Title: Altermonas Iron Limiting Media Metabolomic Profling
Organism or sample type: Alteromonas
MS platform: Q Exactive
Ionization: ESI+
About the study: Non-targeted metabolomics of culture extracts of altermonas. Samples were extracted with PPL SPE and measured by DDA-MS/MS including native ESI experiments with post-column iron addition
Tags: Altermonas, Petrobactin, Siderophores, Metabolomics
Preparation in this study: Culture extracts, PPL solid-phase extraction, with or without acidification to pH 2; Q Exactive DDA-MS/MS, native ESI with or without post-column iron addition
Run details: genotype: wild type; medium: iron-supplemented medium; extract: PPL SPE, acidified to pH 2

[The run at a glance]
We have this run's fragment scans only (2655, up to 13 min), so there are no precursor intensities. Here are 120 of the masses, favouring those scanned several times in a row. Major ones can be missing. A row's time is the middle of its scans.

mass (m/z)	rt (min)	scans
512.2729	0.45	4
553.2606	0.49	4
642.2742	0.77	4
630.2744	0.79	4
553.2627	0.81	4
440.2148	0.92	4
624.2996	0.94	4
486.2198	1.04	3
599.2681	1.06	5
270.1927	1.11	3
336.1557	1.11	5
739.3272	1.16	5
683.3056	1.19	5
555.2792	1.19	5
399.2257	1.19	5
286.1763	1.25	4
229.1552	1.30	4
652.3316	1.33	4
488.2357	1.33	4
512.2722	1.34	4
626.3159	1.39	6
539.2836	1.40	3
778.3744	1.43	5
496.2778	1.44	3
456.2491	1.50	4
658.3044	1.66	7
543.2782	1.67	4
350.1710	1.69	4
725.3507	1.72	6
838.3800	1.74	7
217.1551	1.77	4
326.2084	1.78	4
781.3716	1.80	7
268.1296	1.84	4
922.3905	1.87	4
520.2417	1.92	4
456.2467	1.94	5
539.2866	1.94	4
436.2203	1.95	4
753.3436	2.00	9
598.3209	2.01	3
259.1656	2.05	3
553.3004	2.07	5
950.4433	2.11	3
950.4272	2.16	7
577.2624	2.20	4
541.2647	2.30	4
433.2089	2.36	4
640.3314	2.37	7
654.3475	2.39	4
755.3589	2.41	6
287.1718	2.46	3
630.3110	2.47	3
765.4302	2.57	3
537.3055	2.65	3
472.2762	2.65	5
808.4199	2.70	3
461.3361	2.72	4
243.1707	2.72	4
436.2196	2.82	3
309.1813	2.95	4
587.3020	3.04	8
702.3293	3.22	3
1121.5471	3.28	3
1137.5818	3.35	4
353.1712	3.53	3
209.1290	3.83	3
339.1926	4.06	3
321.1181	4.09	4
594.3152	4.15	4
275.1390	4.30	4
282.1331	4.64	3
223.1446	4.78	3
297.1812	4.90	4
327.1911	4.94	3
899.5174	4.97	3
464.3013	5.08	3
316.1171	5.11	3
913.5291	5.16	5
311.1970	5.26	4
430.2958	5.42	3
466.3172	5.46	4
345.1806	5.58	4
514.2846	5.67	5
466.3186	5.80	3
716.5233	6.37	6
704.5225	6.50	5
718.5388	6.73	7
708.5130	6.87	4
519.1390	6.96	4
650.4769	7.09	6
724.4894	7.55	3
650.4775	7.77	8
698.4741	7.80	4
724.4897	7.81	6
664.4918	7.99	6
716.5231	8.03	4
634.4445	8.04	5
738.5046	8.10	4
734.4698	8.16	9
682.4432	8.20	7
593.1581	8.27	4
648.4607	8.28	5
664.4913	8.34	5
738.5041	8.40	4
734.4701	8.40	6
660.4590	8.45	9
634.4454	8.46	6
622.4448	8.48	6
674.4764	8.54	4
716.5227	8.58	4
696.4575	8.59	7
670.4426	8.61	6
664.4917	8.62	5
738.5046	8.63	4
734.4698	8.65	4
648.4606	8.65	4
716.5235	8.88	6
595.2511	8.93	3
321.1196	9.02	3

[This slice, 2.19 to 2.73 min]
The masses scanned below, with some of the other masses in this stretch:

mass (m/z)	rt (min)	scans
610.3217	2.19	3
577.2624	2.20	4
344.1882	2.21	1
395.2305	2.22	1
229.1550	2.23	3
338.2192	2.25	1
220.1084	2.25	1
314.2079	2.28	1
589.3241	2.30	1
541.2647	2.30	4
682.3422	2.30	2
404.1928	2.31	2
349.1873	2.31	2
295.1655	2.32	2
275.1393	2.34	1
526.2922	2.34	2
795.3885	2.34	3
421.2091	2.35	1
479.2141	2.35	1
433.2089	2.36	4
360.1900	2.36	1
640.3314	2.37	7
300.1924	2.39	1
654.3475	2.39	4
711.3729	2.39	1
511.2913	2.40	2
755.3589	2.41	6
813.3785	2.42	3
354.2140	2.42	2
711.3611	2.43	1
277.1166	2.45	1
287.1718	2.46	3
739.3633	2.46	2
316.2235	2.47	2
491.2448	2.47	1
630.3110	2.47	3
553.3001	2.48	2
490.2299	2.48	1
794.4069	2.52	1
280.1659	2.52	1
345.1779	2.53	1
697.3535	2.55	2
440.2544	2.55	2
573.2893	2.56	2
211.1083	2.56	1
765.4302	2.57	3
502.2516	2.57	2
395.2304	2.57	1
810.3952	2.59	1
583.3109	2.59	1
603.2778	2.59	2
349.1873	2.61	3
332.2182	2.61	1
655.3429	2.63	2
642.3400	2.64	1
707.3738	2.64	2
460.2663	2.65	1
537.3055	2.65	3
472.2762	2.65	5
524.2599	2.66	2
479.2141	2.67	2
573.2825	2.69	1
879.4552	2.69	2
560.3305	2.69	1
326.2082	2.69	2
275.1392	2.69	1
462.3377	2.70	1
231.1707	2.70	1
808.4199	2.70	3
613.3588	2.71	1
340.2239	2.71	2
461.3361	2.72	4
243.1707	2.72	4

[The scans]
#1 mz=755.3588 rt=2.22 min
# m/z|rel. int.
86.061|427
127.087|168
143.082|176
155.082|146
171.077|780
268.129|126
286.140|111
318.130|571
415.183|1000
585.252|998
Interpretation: By mass alone: 171.077 C7H11N2O3+, 143.082 C6H11N2O2+, 127.087 C6H11N2O+, 86.061 C4H8NO+.

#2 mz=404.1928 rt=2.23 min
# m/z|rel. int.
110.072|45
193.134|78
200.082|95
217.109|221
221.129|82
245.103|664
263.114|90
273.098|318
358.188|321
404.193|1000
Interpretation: Tentative composition C19H26N5O5+.
Fragment ions:
404.193 C19H26N5O5+ (precursor)
358.188 C18H24N5O3+ (CH2O2 lost)
273.098 C13H13N4O3+ (C6H13NO2 lost)
263.114 C12H15N4O3+ (C7H11NO2 lost)
245.103 C12H13N4O2+ (C7H13NO3 lost)
221.129 C12H17N2O2+ (C7H9N3O3 lost)
217.109 C11H13N4O+ (C8H13NO4 lost)
200.082 C11H10N3O+
193.134 C11H17N2O+
110.072 C5H8N3+

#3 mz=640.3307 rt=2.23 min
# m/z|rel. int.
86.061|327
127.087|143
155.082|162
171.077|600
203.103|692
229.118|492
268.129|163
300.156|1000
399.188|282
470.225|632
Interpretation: Tentative composition C28H46N7O10+.
Fragment ions:
470.225 C20H32N5O8+ (C8H14N2O2 lost)
399.188 C17H27N4O7+
300.156 C13H22N3O5+
268.129 C12H18N3O4+
229.118 C10H17N2O4+
203.103 C8H15N2O4+
171.077 C7H11N2O3+
155.082 C7H11N2O2+
127.087 C6H11N2O+
86.061 C4H8NO+

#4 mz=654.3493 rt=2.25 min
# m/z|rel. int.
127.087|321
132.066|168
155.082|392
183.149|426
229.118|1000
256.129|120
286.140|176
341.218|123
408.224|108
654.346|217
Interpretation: Likely formula C29H47N7O10 ([M+H]+, ion C29H48N7O10+). Likely class: Polypeptides.
Fragment ions:
654.346 C29H48N7O10+ (precursor)
286.140 C12H20N3O5+
256.129 C11H18N3O4+
229.118 C10H17N2O4+
183.149 C10H19N2O+
155.082 C7H11N2O2+
132.066 C5H10NO3+
127.087 C6H11N2O+

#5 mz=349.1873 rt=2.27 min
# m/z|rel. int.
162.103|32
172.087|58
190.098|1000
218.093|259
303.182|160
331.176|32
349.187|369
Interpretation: Tentative composition C17H25N4O4+. Likely class: Carboxylic acids and derivatives.
Fragment ions:
349.187 C17H25N4O4+ (precursor)
303.182 C16H23N4O2+ (CH2O2 lost)
218.093 C11H12N3O2+ (C6H13NO2 lost)
190.098 C10H12N3O+ (C7H13NO3 lost)
172.087 C10H10N3+ (C7H15NO4 lost)

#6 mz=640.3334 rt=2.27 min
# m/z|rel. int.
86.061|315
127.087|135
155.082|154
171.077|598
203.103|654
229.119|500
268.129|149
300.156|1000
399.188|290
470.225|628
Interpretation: Tentative composition C28H46N7O10+.
Fragment ions:
470.225 C20H32N5O8+ (C8H14N2O2 lost)
399.188 C17H27N4O7+
300.156 C13H22N3O5+
268.129 C12H18N3O4+
229.119 C10H17N2O4+
203.103 C8H15N2O4+
171.077 C7H11N2O3+
155.082 C7H11N2O2+
127.087 C6H11N2O+
86.061 C4H8NO+

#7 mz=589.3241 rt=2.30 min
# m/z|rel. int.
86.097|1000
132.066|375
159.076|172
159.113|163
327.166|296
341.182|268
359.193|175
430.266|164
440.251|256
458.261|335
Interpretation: By mass alone: 159.076 C6H11N2O3+, 132.066 C5H10NO3+, 86.097 C5H12N+. Often a marker: 86.097 (leucine or isoleucine immonium); isomers are possible.

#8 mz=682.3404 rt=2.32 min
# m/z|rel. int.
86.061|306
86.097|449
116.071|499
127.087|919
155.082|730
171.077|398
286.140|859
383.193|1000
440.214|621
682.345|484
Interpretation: By mass alone: 171.077 C7H11N2O3+, 155.082 C7H11N2O2+, 127.087 C6H11N2O+, 116.071 C5H10NO2+, 86.097 C5H12N+, 86.061 C4H8NO+. Often a marker: 86.097 (leucine or isoleucine immonium); isomers are possible.

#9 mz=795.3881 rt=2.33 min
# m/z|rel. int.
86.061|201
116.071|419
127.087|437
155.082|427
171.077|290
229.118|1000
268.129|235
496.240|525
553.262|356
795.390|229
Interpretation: Tentative composition C35H55N8O13+.
Fragment ions:
795.390 C35H55N8O13+ (precursor)
268.129 C12H18N3O4+
229.118 C10H17N2O4+
171.077 C7H11N2O3+
155.082 C7H11N2O2+
127.087 C6H11N2O+
116.071 C5H10NO2+
86.061 C4H8NO+

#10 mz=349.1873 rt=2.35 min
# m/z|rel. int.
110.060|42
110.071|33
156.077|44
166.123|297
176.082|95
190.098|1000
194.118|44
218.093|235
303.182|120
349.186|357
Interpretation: Tentative composition C17H25N4O4+. Likely class: Carboxylic acids and derivatives.
Fragment ions:
349.186 C17H25N4O4+ (precursor)
303.182 C16H23N4O2+ (CH2O2 lost)
218.093 C11H12N3O2+ (C6H13NO2 lost)
194.118 C11H16NO2+ (C6H9N3O2 lost)
190.098 C10H12N3O+ (C7H13NO3 lost)
176.082 C9H10N3O+ (C8H15NO3 lost)
166.123 C10H16NO+ (C7H9N3O3 lost)
156.077 C6H10N3O2+ (C11H15NO2 lost)
110.060 C6H8NO+

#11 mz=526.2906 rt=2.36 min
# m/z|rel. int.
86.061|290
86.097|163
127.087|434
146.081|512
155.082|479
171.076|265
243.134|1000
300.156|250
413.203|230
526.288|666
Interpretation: Ranked ion formulas (unconfirmed): C29H40N3O6+ 0.27. By mass alone: 171.076 C7H11N2O3+, 146.081 C6H12NO3+, 127.087 C6H11N2O+, 86.097 C5H12N+, 86.061 C4H8NO+. Often a marker: 86.097 (leucine or isoleucine immonium); isomers are possible.

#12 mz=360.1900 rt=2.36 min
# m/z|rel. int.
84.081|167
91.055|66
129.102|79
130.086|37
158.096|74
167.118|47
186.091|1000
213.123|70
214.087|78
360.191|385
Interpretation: Tentative composition C19H26N3O4+.
Fragment ions:
360.191 C19H26N3O4+ (precursor)
214.087 C13H12NO2+ (C6H14N2O2 lost)
213.123 C10H17N2O3+ (C9H9NO lost)
186.091 C12H12NO+ (C7H14N2O3 lost)
167.118 C9H15N2O+ (C10H11NO3 lost)
158.096 C11H12N+
129.102 C6H13N2O+
91.055 C7H7+
84.081 C5H10N+

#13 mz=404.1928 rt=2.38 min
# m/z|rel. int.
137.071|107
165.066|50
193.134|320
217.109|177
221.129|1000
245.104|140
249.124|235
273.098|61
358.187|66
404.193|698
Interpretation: Likely formula C19H25N5O5 ([M+H]+, ion C19H26N5O5+). Likely class: Carboxylic acids and derivatives.
Fragment ions:
404.193 C19H26N5O5+ (precursor)
358.187 C18H24N5O3+ (CH2O2 lost)
273.098 C13H13N4O3+ (C6H13NO2 lost)
249.124 C13H17N2O3+ (C6H9N3O2 lost)
245.104 C12H13N4O2+ (C7H13NO3 lost)
221.129 C12H17N2O2+ (C7H9N3O3 lost)
217.109 C11H13N4O+ (C8H13NO4 lost)
193.134 C11H17N2O+
165.066 C8H9N2O2+
137.071 C7H9N2O+

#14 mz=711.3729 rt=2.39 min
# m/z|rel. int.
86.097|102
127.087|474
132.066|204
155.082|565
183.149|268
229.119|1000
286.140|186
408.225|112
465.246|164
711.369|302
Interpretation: By mass alone: 155.082 C7H11N2O2+, 132.066 C5H10NO3+, 127.087 C6H11N2O+, 86.097 C5H12N+.

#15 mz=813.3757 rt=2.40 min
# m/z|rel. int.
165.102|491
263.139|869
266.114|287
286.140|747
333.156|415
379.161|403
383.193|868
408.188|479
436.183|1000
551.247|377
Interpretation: Likely formula C38H52N8O12 ([M+H]+, ion C38H53N8O12+).
Fragment ions:
286.140 C12H20N3O5+
266.114 C12H16N3O4+
263.139 C14H19N2O3+
165.102 C9H13N2O+

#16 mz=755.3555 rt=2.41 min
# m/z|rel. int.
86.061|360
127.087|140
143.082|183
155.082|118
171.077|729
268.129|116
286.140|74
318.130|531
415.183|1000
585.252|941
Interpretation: Ranked ion formulas (unconfirmed): C31H55N4O17+ 0.15. By mass alone: 171.077 C7H11N2O3+, 155.082 C7H11N2O2+, 143.082 C6H11N2O2+, 127.087 C6H11N2O+, 86.061 C4H8NO+.

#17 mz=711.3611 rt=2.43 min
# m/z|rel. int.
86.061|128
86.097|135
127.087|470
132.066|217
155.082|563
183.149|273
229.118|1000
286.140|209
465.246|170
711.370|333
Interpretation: By mass alone: 132.066 C5H10NO3+, 127.087 C6H11N2O+, 86.097 C5H12N+, 86.061 C4H8NO+.

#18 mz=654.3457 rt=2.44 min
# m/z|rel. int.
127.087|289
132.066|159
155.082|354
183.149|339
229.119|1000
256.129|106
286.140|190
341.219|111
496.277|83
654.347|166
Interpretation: Likely formula C29H47N7O10 ([M+H]+, ion C29H48N7O10+). Likely class: Polypeptides.
Fragment ions:
654.347 C29H48N7O10+ (precursor)
496.277 C23H38N5O7+ (C6H10N2O3 lost)
286.140 C12H20N3O5+
256.129 C11H18N3O4+
229.119 C10H17N2O4+
183.149 C10H19N2O+
155.082 C7H11N2O2+
132.066 C5H10NO3+
127.087 C6H11N2O+

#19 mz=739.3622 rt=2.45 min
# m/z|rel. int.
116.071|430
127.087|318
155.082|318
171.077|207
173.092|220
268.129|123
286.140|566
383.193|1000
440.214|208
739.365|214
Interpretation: Likely formula C32H50N8O12 ([M+H]+, ion C32H51N8O12+).
Fragment ions:
739.365 C32H51N8O12+ (precursor)
286.140 C12H20N3O5+
268.129 C12H18N3O4+
173.092 C7H13N2O3+
171.077 C7H11N2O3+
155.082 C7H11N2O2+
127.087 C6H11N2O+
116.071 C5H10NO2+

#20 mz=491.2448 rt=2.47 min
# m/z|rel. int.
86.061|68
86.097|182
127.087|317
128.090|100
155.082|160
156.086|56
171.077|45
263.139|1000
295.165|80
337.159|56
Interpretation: By mass alone: 127.087 C6H11N2O+, 86.097 C5H12N+, 86.061 C4H8NO+. Often a marker: 86.097 (leucine or isoleucine immonium); isomers are possible.

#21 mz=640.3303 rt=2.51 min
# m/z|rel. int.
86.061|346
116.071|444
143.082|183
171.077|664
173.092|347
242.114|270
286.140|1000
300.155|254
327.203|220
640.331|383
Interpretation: Tentative composition C28H46N7O10+. This scan alone may not settle the call.
Fragment ions:
640.331 C28H46N7O10+ (precursor)
300.155 C13H22N3O5+
286.140 C12H20N3O5+
242.114 C10H16N3O4+
173.092 C7H13N2O3+
171.077 C7H11N2O3+
143.082 C6H11N2O2+
116.071 C5H10NO2+
86.061 C4H8NO+

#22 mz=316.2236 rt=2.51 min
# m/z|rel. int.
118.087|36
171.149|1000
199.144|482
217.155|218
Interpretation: [M+H]+ of C15H29N3O4; a weak lead is CC(C)C(N)C(=O)NC(C(=O)NC(C(=O)O)C(C)C)C(C)C or something close to it.
Fragment ions:
217.155 C10H21N2O3+ (C5H9NO lost)
199.144 C10H19N2O2+ (C5H11NO2 lost)
171.149 C9H19N2O+ (C6H11NO3 lost)
Ranked candidates for C15H29N3O4 [M+H]+:
0.44 CC(C)C(N)C(=O)NC(C(=O)NC(C(=O)O)C(C)C)C(C)C
0.56 other

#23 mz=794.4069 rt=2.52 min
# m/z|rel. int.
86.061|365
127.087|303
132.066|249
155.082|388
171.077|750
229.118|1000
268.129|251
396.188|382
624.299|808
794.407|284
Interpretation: Tentative composition C35H56N9O12+.
Fragment ions:
794.407 C35H56N9O12+ (precursor)
624.299 C27H42N7O10+ (C8H14N2O2 lost)
268.129 C12H18N3O4+
229.118 C10H17N2O4+
171.077 C7H11N2O3+
155.082 C7H11N2O2+
132.066 C5H10NO3+
127.087 C6H11N2O+
86.061 C4H8NO+

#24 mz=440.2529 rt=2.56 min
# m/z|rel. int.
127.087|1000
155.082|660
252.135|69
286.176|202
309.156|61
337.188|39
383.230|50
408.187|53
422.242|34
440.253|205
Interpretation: Ranked ion formulas (unconfirmed): C23H35N3NaO4+ 0.22. By mass alone: 155.082 C7H11N2O2+, 127.087 C6H11N2O+.

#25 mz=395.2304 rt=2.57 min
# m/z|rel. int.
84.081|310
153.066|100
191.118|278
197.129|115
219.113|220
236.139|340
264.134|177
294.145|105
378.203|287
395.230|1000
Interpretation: Tentative composition C19H31N4O5+.
Fragment ions:
395.230 C19H31N4O5+ (precursor)
378.203 C19H28N3O5+ (NH3 lost)
294.145 C14H20N3O4+ (C5H11NO lost)
264.134 C13H18N3O3+ (C6H13NO2 lost)
236.139 C12H18N3O2+ (C7H13NO3 lost)
219.113 C12H15N2O2+ (C7H16N2O3 lost)
197.129 C10H17N2O2+ (C9H14N2O3 lost)
191.118 C11H15N2O+
153.066 C7H9N2O2+
84.081 C5H10N+

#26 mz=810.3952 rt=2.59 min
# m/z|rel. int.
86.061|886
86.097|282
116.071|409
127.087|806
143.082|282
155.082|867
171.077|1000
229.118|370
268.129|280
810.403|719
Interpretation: By mass alone: 171.077 C7H11N2O3+, 155.082 C7H11N2O2+, 143.082 C6H11N2O2+, 127.087 C6H11N2O+, 116.071 C5H10NO2+, 86.097 C5H12N+, 86.061 C4H8NO+. Often a marker: 86.097 (leucine or isoleucine immonium); isomers are possible.

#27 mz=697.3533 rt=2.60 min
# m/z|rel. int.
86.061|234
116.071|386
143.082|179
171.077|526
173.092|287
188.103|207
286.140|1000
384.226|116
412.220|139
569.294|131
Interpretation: [M+H]+ of C30H48N8O11; a weak lead is CC(C)CC(NC(=O)CNC(=O)C1CC(O)CN1C(=O)C(C)NC(=O)CN)C(=O)N1CC(O)CC1C(=O)NCC(=O)N1CCCC1C(=O)O or something close to it.
Fragment ions:
569.294 C25H41N6O9+ (C5H8N2O2 lost)
286.140 C12H20N3O5+
188.103 C7H14N3O3+
173.092 C7H13N2O3+
171.077 C7H11N2O3+
143.082 C6H11N2O2+
116.071 C5H10NO2+
86.061 C4H8NO+
Ranked candidates for C30H48N8O11 [M+H]+:
0.11 CC(C)CC(NC(=O)CNC(=O)C1CC(O)CN1C(=O)C(C)NC(=O)CN)C(=O)N1CC(O)CC1C(=O)NCC(=O)N1CCCC1C(=O)O
0.89 other

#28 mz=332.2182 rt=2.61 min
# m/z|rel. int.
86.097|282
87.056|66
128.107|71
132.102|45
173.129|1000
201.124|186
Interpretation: Likely formula C15H29N3O5 ([M+H]+, ion C15H30N3O5+). Likely class: Carboxylic acids and derivatives.
Fragment ions:
201.124 C9H17N2O3+ (C6H13NO2 lost)
173.129 C8H17N2O2+ (C7H13NO3 lost)
132.102 C6H14NO2+
128.107 C7H14NO+
87.056 C3H7N2O+
86.097 C5H12N+
Ranked candidates for C15H29N3O5 [M+H]+:
0.16 Ser-Ile-Ile, CCC(C)C(NC(=O)C(NC(=O)C(N)CO)C(C)CC)C(=O)O
0.10 Ser-Ile-Leu, CCC(C)C(NC(=O)C(N)CO)C(=O)NC(CC(C)C)C(=O)O
0.04 Ser-Leu-Leu, CC(C)CC(NC(=O)C(CC(C)C)NC(=O)C(N)CO)C(=O)O
0.04 Ser-Leu-Ile, CCC(C)C(NC(=O)C(CC(C)C)NC(=O)C(N)CO)C(=O)O
0.66 other

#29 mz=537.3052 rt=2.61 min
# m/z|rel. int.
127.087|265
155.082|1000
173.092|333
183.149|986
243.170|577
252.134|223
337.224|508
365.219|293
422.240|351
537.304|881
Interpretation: [M+H]+ of C25H40N6O7; a weak lead is CCC(C)C(NC(=O)C1CCCN1C(=O)CNC(=O)C1CCCN1)C(=O)NCC(=O)N1CCCC1C(=O)O or something close to it. Likely class: Polypeptides.
Fragment ions:
537.304 C25H41N6O7+ (precursor)
422.240 C20H32N5O5+ (C5H9NO2 lost)
365.219 C18H29N4O4+ (C7H12N2O3 lost)
252.134 C12H18N3O3+
243.170 C12H23N2O3+
183.149 C10H19N2O+
173.092 C7H13N2O3+
155.082 C7H11N2O2+
127.087 C6H11N2O+
Ranked candidates for C25H40N6O7 [M+H]+:
0.29 CCC(C)C(NC(=O)C1CCCN1C(=O)CNC(=O)C1CCCN1)C(=O)NCC(=O)N1CCCC1C(=O)O
0.07 CC(C)CC(NC(=O)C1CCCN1C(=O)CNC(=O)C1CCCN1)C(=O)NCC(=O)N1CCCC1C(=O)O (in silico)
0.64 other

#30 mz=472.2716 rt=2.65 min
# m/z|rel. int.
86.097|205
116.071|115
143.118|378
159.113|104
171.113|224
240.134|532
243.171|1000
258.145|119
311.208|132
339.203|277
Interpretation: By mass alone: 159.113 C7H15N2O2+, 143.118 C7H15N2O+, 116.071 C5H10NO2+, 86.097 C5H12N+. Often a marker: 86.097 (leucine or isoleucine immonium); isomers are possible.

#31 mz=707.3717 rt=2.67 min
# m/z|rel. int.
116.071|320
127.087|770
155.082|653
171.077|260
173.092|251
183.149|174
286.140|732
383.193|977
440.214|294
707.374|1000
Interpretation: Tentative composition C32H51N8O10+.
Fragment ions:
707.374 C32H51N8O10+ (precursor)
440.214 C19H30N5O7+
286.140 C12H20N3O5+
183.149 C10H19N2O+
173.092 C7H13N2O3+
171.077 C7H11N2O3+
155.082 C7H11N2O2+
127.087 C6H11N2O+
116.071 C5H10NO2+

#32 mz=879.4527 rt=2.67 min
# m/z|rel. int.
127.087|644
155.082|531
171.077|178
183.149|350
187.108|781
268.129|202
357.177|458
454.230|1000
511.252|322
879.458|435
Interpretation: Tentative composition C39H63N10O13+.
Fragment ions:
879.458 C39H63N10O13+ (precursor)
187.108 C8H15N2O3+
183.149 C10H19N2O+
171.077 C7H11N2O3+
155.082 C7H11N2O2+
127.087 C6H11N2O+

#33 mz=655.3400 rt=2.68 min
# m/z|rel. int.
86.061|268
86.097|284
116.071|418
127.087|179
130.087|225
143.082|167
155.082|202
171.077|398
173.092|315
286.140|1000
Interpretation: Likely formula C28H46N8O10 ([M+H]+, ion C28H47N8O10+).
Fragment ions:
286.140 C12H20N3O5+
173.092 C7H13N2O3+
171.077 C7H11N2O3+
155.082 C7H11N2O2+
143.082 C6H11N2O2+
130.087 C6H12NO2+
127.087 C6H11N2O+
116.071 C5H10NO2+
86.097 C5H12N+
86.061 C4H8NO+

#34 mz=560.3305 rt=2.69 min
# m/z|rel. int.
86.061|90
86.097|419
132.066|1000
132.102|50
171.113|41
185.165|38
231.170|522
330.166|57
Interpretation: By mass alone: 132.066 C5H10NO3+, 86.097 C5H12N+, 86.061 C4H8NO+. Often a marker: 86.097 (leucine or isoleucine immonium); isomers are possible.

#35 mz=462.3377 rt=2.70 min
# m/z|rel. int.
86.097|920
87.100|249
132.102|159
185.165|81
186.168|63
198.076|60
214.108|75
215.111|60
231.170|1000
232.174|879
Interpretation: Tentative composition C22H45N4O6+. What was isolated is the M+1 isotope of that ion.

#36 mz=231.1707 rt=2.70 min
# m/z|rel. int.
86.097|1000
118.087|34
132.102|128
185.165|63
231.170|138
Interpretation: [M+H]+ of C11H22N2O3; a weak lead is H-Ile-Val-OH, CCC(C)C(N)C(=O)NC(C(=O)O)C(C)C or something close to it. Likely class: Carboxylic acids and derivatives.
Fragment ions:
231.170 C11H23N2O3+ (precursor)
185.165 C10H21N2O+ (CH2O2 lost)
132.102 C6H14NO2+ (C5H9NO lost)
86.097 C5H12N+ (C6H11NO3 lost)
Ranked candidates for C11H22N2O3 [M+H]+:
0.26 H-Ile-Val-OH, CCC(C)C(N)C(=O)NC(C(=O)O)C(C)C
0.06 Leucylvaline, CC(C)CC(N)C(=O)NC(C(=O)O)C(C)C
0.68 other

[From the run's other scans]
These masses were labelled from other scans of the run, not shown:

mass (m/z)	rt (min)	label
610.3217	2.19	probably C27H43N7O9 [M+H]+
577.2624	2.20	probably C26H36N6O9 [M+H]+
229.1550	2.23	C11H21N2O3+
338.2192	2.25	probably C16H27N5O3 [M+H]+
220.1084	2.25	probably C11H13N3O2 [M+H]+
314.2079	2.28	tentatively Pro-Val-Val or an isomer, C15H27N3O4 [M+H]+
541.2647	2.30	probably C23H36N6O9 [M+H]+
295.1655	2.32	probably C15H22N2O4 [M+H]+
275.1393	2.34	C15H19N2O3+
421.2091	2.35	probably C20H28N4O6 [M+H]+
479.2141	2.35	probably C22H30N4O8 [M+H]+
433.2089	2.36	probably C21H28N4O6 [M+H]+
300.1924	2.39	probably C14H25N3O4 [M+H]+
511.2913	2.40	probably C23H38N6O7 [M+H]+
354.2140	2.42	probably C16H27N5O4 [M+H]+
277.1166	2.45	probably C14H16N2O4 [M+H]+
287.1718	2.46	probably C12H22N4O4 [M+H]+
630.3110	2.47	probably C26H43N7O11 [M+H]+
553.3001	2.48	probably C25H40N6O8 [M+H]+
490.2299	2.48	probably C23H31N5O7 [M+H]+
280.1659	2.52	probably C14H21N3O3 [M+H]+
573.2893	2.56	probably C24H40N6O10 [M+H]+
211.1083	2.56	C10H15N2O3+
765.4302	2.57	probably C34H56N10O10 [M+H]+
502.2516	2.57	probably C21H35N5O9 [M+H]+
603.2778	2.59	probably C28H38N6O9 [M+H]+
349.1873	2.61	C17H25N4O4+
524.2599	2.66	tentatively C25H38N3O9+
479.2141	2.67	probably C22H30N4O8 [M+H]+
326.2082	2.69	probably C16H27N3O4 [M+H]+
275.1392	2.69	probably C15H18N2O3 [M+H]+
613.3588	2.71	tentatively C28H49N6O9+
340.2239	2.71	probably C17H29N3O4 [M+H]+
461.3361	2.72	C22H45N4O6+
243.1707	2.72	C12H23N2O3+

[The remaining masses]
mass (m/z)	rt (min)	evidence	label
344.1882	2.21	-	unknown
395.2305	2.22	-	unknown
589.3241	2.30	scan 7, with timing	probably [2M+H]+ of the molecule that gives 295.1655 (C15H22N2O4)
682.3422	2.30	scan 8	unknown
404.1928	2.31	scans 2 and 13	probably C19H25N5O5 [M+H]+
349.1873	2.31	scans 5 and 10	tentatively C17H25N4O4+
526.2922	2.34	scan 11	unknown
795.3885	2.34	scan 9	tentatively C35H55N8O13+
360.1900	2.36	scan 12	tentatively C19H26N3O4+
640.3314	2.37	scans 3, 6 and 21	tentatively C28H46N7O10+
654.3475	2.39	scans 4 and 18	probably C29H47N7O10 [M+H]+
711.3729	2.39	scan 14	unknown
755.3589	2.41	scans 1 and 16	unknown
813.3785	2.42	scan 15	probably C38H52N8O12 [M+H]+
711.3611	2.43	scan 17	unknown
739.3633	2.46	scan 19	probably C32H50N8O12 [M+H]+
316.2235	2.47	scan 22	tentatively CC(C)C(N)C(=O)NC(C(=O)NC(C(=O)O)C(C)C)C(C)C or an isomer, C15H29N3O4 [M+H]+
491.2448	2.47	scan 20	unknown
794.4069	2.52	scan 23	tentatively C35H56N9O12+
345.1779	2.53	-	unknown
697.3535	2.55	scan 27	tentatively CC(C)CC(NC(=O)CNC(=O)C1CC(O)CN1C(=O)C(C)NC(=O)CN)C(=O)N1CC(O)CC1C(=O)NCC(=O)N1CCCC1C(=O)O or an isomer, C30H48N8O11 [M+H]+
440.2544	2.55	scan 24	unknown
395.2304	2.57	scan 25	tentatively C19H31N4O5+
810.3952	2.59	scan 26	unknown
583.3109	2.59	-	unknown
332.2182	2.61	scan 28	probably C15H29N3O5 [M+H]+
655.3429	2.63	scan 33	probably C28H46N8O10 [M+H]+
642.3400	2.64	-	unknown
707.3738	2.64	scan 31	tentatively C32H51N8O10+
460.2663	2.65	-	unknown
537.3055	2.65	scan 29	tentatively CCC(C)C(NC(=O)C1CCCN1C(=O)CNC(=O)C1CCCN1)C(=O)NCC(=O)N1CCCC1C(=O)O or an isomer, C25H40N6O7 [M+H]+
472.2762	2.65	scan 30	unknown
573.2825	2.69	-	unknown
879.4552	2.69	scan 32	tentatively C39H63N10O13+
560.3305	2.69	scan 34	unknown
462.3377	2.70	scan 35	perhaps an isotope peak of C22H45N4O6+
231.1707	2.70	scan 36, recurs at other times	tentatively H-Ile-Val-OH or an isomer, C11H22N2O3 [M+H]+ (perhaps background, or a peak's tail)
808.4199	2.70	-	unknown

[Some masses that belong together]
- At 2.32 min, 2 masses probably come from one molecule, C15H22N2O4: 295.1655 [M+H]+ and 589.3241 [2M+H]+.